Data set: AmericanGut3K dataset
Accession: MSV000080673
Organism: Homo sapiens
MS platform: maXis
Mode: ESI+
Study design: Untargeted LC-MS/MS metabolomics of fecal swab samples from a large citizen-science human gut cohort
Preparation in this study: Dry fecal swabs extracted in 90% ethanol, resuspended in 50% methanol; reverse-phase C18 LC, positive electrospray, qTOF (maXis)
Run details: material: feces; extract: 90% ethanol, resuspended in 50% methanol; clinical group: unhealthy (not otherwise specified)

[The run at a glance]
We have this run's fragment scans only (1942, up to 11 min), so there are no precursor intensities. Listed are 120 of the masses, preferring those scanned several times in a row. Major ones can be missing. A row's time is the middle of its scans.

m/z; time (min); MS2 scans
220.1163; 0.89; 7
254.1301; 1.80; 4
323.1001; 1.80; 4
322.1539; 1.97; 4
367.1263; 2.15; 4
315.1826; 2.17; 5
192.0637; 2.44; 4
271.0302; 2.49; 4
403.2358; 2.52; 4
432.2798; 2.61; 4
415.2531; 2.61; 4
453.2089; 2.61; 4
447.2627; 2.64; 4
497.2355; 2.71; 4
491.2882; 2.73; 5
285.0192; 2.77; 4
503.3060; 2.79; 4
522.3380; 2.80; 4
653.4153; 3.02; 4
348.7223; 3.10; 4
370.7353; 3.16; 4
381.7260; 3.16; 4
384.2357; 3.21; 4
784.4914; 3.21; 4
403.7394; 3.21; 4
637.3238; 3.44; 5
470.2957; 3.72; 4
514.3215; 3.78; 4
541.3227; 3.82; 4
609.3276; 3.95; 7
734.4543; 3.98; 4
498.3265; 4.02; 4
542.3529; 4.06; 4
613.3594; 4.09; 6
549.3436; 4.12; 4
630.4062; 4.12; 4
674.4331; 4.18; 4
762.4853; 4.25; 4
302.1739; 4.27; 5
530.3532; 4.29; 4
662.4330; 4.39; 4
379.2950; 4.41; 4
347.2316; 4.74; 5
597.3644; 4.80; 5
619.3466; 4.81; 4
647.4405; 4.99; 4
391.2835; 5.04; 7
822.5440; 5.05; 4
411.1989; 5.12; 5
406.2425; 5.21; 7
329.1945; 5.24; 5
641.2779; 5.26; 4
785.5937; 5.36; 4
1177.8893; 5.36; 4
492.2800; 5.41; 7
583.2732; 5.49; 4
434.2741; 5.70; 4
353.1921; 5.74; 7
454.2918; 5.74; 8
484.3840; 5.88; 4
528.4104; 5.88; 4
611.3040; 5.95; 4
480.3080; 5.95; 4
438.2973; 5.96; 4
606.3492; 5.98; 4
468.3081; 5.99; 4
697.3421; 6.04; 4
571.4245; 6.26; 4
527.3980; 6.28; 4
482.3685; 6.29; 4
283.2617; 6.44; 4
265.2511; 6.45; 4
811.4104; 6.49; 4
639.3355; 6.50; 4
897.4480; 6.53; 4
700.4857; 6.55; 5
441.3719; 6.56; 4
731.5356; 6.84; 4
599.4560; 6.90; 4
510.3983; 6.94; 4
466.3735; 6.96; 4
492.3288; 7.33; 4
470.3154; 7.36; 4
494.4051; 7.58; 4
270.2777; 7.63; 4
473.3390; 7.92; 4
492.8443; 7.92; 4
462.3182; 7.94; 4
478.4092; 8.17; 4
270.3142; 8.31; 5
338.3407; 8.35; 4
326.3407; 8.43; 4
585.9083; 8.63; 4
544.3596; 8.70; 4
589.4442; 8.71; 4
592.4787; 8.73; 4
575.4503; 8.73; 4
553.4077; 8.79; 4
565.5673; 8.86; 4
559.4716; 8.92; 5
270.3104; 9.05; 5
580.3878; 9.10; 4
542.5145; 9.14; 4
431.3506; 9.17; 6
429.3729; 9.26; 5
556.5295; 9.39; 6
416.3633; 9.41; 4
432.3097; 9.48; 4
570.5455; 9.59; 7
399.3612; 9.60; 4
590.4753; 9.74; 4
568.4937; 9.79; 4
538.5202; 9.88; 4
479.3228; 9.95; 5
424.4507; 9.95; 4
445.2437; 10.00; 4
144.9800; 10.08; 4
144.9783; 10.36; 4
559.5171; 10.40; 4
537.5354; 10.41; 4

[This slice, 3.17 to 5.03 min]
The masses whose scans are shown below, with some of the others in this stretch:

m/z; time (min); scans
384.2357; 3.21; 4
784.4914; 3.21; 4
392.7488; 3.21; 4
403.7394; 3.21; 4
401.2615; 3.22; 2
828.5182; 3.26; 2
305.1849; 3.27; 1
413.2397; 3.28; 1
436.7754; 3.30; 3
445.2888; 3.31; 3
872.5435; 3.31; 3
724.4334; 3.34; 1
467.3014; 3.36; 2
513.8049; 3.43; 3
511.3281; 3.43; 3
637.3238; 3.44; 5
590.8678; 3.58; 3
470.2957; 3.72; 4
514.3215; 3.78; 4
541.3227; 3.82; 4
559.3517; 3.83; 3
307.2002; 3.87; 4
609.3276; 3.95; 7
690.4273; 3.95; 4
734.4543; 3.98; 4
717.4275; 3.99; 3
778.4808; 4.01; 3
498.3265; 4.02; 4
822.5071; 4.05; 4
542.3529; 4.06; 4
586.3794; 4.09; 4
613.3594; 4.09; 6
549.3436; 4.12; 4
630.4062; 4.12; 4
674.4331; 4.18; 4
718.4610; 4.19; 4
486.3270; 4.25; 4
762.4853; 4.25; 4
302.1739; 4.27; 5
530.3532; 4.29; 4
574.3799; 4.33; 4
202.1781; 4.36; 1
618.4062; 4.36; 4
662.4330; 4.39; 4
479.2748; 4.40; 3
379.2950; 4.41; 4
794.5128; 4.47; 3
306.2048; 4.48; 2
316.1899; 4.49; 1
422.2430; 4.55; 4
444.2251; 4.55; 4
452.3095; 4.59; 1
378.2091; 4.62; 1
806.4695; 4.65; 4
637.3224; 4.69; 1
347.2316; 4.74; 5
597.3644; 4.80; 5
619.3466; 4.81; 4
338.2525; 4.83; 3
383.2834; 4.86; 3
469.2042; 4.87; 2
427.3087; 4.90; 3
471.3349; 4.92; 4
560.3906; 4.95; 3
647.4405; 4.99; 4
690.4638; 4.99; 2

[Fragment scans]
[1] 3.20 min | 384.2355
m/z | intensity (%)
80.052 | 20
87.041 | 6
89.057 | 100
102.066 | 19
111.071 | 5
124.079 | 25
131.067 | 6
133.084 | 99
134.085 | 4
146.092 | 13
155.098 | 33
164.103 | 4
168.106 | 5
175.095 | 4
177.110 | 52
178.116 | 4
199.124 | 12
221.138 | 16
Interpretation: Best ion formula, uncertain: C20H34NO6+. This scan alone may not settle the call. Some main peaks are unassigned, so the spectrum may be mixed.

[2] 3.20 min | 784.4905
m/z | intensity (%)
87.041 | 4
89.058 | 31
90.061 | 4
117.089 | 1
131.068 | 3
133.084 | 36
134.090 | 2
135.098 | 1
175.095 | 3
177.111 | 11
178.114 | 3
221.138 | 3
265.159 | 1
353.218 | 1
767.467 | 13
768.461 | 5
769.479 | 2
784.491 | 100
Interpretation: Best ion formula, uncertain: C34H74NO18+. This scan alone may not settle the call.

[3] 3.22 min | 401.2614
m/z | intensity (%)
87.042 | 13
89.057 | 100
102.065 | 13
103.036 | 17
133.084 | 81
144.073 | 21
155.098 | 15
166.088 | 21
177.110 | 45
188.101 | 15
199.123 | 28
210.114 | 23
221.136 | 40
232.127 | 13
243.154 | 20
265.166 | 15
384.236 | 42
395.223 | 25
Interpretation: Neutral losses: NH3 to 384.236. By mass alone: 102.065 C3H8N3O+.

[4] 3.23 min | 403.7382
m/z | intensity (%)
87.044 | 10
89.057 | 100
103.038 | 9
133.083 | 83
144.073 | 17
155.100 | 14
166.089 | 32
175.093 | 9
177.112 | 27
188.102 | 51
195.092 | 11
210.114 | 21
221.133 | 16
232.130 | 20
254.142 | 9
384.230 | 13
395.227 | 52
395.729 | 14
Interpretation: By mass alone: 103.038 C4H7O3+, 87.044 C4H7O2+.

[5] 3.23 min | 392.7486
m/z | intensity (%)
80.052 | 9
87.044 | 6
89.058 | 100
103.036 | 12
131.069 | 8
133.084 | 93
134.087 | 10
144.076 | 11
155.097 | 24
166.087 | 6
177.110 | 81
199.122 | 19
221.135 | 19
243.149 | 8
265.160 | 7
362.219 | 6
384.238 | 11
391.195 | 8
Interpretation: By mass alone: 144.076 C5H10N3O2+, 87.044 C4H7O2+.

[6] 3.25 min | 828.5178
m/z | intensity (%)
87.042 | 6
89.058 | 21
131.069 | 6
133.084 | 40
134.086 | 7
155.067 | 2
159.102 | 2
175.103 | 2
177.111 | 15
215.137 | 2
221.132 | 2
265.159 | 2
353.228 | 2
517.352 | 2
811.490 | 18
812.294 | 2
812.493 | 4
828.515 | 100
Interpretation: Best ion formula, uncertain: C36H78NO19+. This scan alone may not settle the call.

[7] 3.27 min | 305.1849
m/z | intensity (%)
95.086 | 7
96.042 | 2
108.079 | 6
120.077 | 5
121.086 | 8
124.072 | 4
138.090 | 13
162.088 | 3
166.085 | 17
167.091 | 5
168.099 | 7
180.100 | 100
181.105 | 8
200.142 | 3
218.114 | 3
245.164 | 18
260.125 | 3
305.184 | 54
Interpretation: Best ion formula, uncertain: C17H25N2O3+. This scan alone may not settle the call. Some main peaks are unassigned, so the spectrum may be mixed.

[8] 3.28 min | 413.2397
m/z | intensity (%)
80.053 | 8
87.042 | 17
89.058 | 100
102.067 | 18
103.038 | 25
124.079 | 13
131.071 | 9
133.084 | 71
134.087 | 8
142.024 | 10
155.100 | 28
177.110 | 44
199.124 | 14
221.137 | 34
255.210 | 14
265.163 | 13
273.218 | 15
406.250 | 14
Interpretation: Best ion formula, uncertain: C18H37O10+. This scan alone may not settle the call. Some main peaks are unassigned, so the spectrum may be mixed.

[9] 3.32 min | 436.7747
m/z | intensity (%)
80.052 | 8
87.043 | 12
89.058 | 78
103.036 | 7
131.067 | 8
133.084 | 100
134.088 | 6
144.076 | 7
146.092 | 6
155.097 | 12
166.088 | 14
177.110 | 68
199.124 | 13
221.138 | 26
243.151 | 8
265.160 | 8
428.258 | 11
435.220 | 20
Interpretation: By mass alone: 146.092 C5H12N3O2+, 87.043 C4H7O2+.

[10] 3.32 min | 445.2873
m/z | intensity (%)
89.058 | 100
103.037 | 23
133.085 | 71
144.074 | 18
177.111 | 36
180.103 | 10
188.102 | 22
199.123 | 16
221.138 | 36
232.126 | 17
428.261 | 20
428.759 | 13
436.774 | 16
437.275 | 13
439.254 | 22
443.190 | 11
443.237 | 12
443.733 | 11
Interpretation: Neutral losses: NH3 to 428.261.

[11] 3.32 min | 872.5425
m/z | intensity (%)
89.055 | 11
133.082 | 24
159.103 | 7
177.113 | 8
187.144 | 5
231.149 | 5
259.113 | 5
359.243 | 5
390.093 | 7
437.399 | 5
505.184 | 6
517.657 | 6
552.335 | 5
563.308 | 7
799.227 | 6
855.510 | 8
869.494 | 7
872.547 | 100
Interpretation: Best ion formula, uncertain: C38H82NO20+. This scan alone may not settle the call.

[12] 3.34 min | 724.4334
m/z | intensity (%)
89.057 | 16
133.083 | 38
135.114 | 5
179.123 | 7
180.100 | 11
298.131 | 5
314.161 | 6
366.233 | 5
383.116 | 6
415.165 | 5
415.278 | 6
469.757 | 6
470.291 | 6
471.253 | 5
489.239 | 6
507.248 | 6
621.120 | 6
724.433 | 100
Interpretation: Best ion formula, uncertain: C31H66NO17+. This scan alone may not settle the call.

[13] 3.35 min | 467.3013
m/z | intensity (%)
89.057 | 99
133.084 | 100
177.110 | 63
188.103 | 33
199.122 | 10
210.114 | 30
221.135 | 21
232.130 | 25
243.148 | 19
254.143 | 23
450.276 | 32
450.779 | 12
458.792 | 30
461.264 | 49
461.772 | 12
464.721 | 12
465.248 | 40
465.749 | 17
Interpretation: Best ion formula, uncertain: C26H43O7+. This scan alone may not settle the call. Some main peaks are unassigned, so the spectrum may be mixed.

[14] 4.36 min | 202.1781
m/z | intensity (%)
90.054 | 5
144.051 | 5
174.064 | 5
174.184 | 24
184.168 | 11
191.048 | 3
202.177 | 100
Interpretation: Neutral losses: H2O to 184.168, CO to 174.184. By mass alone: 174.184 C10H24NO+, 90.054 C3H8NO2+.

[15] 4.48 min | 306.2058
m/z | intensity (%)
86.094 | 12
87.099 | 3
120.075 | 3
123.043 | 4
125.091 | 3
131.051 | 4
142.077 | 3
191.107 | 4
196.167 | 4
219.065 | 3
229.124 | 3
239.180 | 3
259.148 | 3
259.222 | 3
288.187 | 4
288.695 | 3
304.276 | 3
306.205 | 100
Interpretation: Best ion formula, uncertain: C18H28NO3+.

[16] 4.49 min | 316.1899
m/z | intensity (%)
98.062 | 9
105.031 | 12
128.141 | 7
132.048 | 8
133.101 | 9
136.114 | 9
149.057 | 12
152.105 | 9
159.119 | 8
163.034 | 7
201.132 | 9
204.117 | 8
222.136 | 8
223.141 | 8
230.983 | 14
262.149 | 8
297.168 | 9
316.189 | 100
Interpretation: Best ion formula, uncertain: C19H26NO3+. This scan alone may not settle the call.

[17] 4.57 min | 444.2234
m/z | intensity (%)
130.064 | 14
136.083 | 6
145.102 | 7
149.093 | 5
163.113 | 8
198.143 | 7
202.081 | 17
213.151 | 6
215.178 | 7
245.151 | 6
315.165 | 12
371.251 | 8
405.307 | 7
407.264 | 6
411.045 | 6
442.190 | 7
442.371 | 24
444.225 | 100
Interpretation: By mass alone: 145.102 C11H13+, 130.064 C9H8N+. Commonly read as 130.064 (indole methylene), though other structures fit.

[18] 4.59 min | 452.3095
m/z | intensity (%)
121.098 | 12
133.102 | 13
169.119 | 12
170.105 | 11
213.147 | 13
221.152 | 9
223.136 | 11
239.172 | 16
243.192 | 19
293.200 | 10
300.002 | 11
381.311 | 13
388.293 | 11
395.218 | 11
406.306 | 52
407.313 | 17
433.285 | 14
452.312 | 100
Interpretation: Neutral losses: CH2O2 + H2O to 388.293.

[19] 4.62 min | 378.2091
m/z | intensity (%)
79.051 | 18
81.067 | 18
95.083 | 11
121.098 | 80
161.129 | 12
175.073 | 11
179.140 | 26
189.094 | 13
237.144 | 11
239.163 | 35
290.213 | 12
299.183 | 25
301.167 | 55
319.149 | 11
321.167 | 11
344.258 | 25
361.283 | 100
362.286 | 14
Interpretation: Unknown.

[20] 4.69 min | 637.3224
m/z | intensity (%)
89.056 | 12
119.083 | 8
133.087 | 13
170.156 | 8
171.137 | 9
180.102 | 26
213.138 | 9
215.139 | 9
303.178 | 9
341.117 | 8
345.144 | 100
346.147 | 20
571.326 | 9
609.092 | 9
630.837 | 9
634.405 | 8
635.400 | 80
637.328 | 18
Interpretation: Unassigned.

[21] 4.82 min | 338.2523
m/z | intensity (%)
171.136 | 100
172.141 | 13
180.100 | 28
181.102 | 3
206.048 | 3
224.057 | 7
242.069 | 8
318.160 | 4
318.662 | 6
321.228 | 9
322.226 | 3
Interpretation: Best ion formula, uncertain: C16H36NO6+. This ion alone may not settle the call.

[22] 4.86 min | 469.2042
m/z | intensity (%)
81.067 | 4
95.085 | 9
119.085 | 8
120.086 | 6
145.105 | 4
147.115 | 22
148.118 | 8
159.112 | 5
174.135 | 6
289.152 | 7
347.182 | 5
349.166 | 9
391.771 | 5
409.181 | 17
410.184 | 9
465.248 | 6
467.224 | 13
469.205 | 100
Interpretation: Best ion formula, uncertain: C21H34NaO10+.

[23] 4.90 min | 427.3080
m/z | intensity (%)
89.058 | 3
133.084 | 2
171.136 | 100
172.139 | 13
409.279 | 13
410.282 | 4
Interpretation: Tentative formulas, best first: C25H39N4O2+, score 0.19.

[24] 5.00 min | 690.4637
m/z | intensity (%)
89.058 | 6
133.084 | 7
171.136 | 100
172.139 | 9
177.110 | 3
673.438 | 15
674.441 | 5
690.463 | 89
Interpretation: Best ion formula, uncertain: C32H68NO14+. This scan alone may not settle the call.

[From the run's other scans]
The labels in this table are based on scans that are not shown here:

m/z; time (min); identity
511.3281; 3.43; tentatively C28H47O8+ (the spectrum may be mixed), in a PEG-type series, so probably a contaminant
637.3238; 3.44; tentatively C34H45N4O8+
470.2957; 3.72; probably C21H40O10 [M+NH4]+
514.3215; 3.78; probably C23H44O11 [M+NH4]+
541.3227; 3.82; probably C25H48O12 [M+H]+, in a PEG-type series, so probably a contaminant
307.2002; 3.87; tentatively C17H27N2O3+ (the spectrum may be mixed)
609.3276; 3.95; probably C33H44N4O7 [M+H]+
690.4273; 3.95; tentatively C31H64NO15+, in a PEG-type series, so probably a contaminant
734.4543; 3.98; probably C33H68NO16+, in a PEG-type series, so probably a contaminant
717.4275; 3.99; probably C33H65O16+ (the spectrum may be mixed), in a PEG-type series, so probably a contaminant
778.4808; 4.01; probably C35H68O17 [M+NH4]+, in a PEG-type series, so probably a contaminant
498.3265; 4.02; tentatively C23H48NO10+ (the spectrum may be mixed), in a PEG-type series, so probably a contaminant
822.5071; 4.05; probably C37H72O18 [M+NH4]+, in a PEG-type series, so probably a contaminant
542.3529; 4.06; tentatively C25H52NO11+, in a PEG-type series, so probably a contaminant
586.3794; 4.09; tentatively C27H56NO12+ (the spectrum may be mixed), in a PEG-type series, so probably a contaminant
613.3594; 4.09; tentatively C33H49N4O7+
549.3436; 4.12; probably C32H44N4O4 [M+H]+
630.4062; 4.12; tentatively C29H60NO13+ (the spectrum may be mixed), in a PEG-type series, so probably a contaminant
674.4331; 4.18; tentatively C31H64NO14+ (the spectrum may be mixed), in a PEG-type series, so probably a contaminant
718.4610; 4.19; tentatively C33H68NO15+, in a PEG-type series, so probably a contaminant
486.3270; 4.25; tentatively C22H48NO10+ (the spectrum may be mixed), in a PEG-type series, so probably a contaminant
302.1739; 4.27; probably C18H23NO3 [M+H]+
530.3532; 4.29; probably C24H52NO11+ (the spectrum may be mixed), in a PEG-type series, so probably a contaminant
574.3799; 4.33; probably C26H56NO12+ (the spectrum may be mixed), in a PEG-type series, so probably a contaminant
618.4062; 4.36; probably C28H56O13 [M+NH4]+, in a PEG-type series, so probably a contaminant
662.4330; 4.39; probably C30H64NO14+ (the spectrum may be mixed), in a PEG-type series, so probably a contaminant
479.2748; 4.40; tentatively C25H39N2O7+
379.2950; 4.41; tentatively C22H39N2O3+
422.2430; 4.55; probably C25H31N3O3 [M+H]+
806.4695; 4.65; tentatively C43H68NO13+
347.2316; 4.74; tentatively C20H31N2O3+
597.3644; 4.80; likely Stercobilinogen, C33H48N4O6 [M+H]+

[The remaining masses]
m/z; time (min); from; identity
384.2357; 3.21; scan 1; tentatively C20H34NO6+ (the spectrum may be mixed)
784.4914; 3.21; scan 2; tentatively C34H74NO18+
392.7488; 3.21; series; likely an ethoxylated polymer, one of a series with steps of C2H4O
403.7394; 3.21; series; likely an ethoxylated polymer, one of a series with steps of C2H4O
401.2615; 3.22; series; likely an ethoxylated polymer, one of a series with steps of C2H4O
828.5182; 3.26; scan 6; tentatively C36H78NO19+
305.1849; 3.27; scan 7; tentatively C17H25N2O3+ (the spectrum may be mixed)
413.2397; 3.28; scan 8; tentatively C18H37O10+ (the spectrum may be mixed)
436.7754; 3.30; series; likely an ethoxylated polymer, one of a series with steps of C2H4O
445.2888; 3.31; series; likely an ethoxylated polymer, one of a series with steps of C2H4O
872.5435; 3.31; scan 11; tentatively C38H82NO20+
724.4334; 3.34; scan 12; tentatively C31H66NO17+
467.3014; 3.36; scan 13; tentatively C26H43O7+ (the spectrum may be mixed), in a PEG-type series, so probably a contaminant
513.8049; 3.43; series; likely an ethoxylated polymer, one of a series with steps of C2H4O
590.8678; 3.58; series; likely an ethoxylated polymer, one of a series with steps of C2H4O
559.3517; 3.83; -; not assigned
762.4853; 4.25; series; likely an ethoxylated polymer, one of a series with steps of C2H4O
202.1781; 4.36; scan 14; not assigned
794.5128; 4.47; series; likely an ethoxylated polymer, one of a series with steps of C2H4O
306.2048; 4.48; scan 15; tentatively C18H28NO3+
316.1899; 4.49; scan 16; tentatively C19H26NO3+
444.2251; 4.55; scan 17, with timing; probably [M+Na]+ of the molecule that gives 422.2430 (C25H31N3O3)
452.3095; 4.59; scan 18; not assigned
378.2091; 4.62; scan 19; not assigned
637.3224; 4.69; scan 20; not assigned
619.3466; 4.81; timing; probably [M+Na]+ of the molecule that gives 597.3644 (likely Stercobilinogen)
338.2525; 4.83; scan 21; tentatively C16H36NO6+
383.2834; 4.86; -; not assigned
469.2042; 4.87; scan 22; tentatively C21H34NaO10+
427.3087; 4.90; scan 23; not assigned
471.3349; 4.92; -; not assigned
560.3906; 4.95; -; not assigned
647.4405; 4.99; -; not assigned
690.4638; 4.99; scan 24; tentatively C32H68NO14+, in a PEG-type series, so probably a contaminant

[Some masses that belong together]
- At 4.55 min, 2 masses probably come from one molecule, C25H31N3O3: 422.2430 [M+H]+ and 444.2251 [M+Na]+.
- At 4.80 min, 2 masses probably come from one molecule, likely Stercobilinogen (C33H48N4O6): 597.3644 [M+H]+ and 619.3466 [M+Na]+.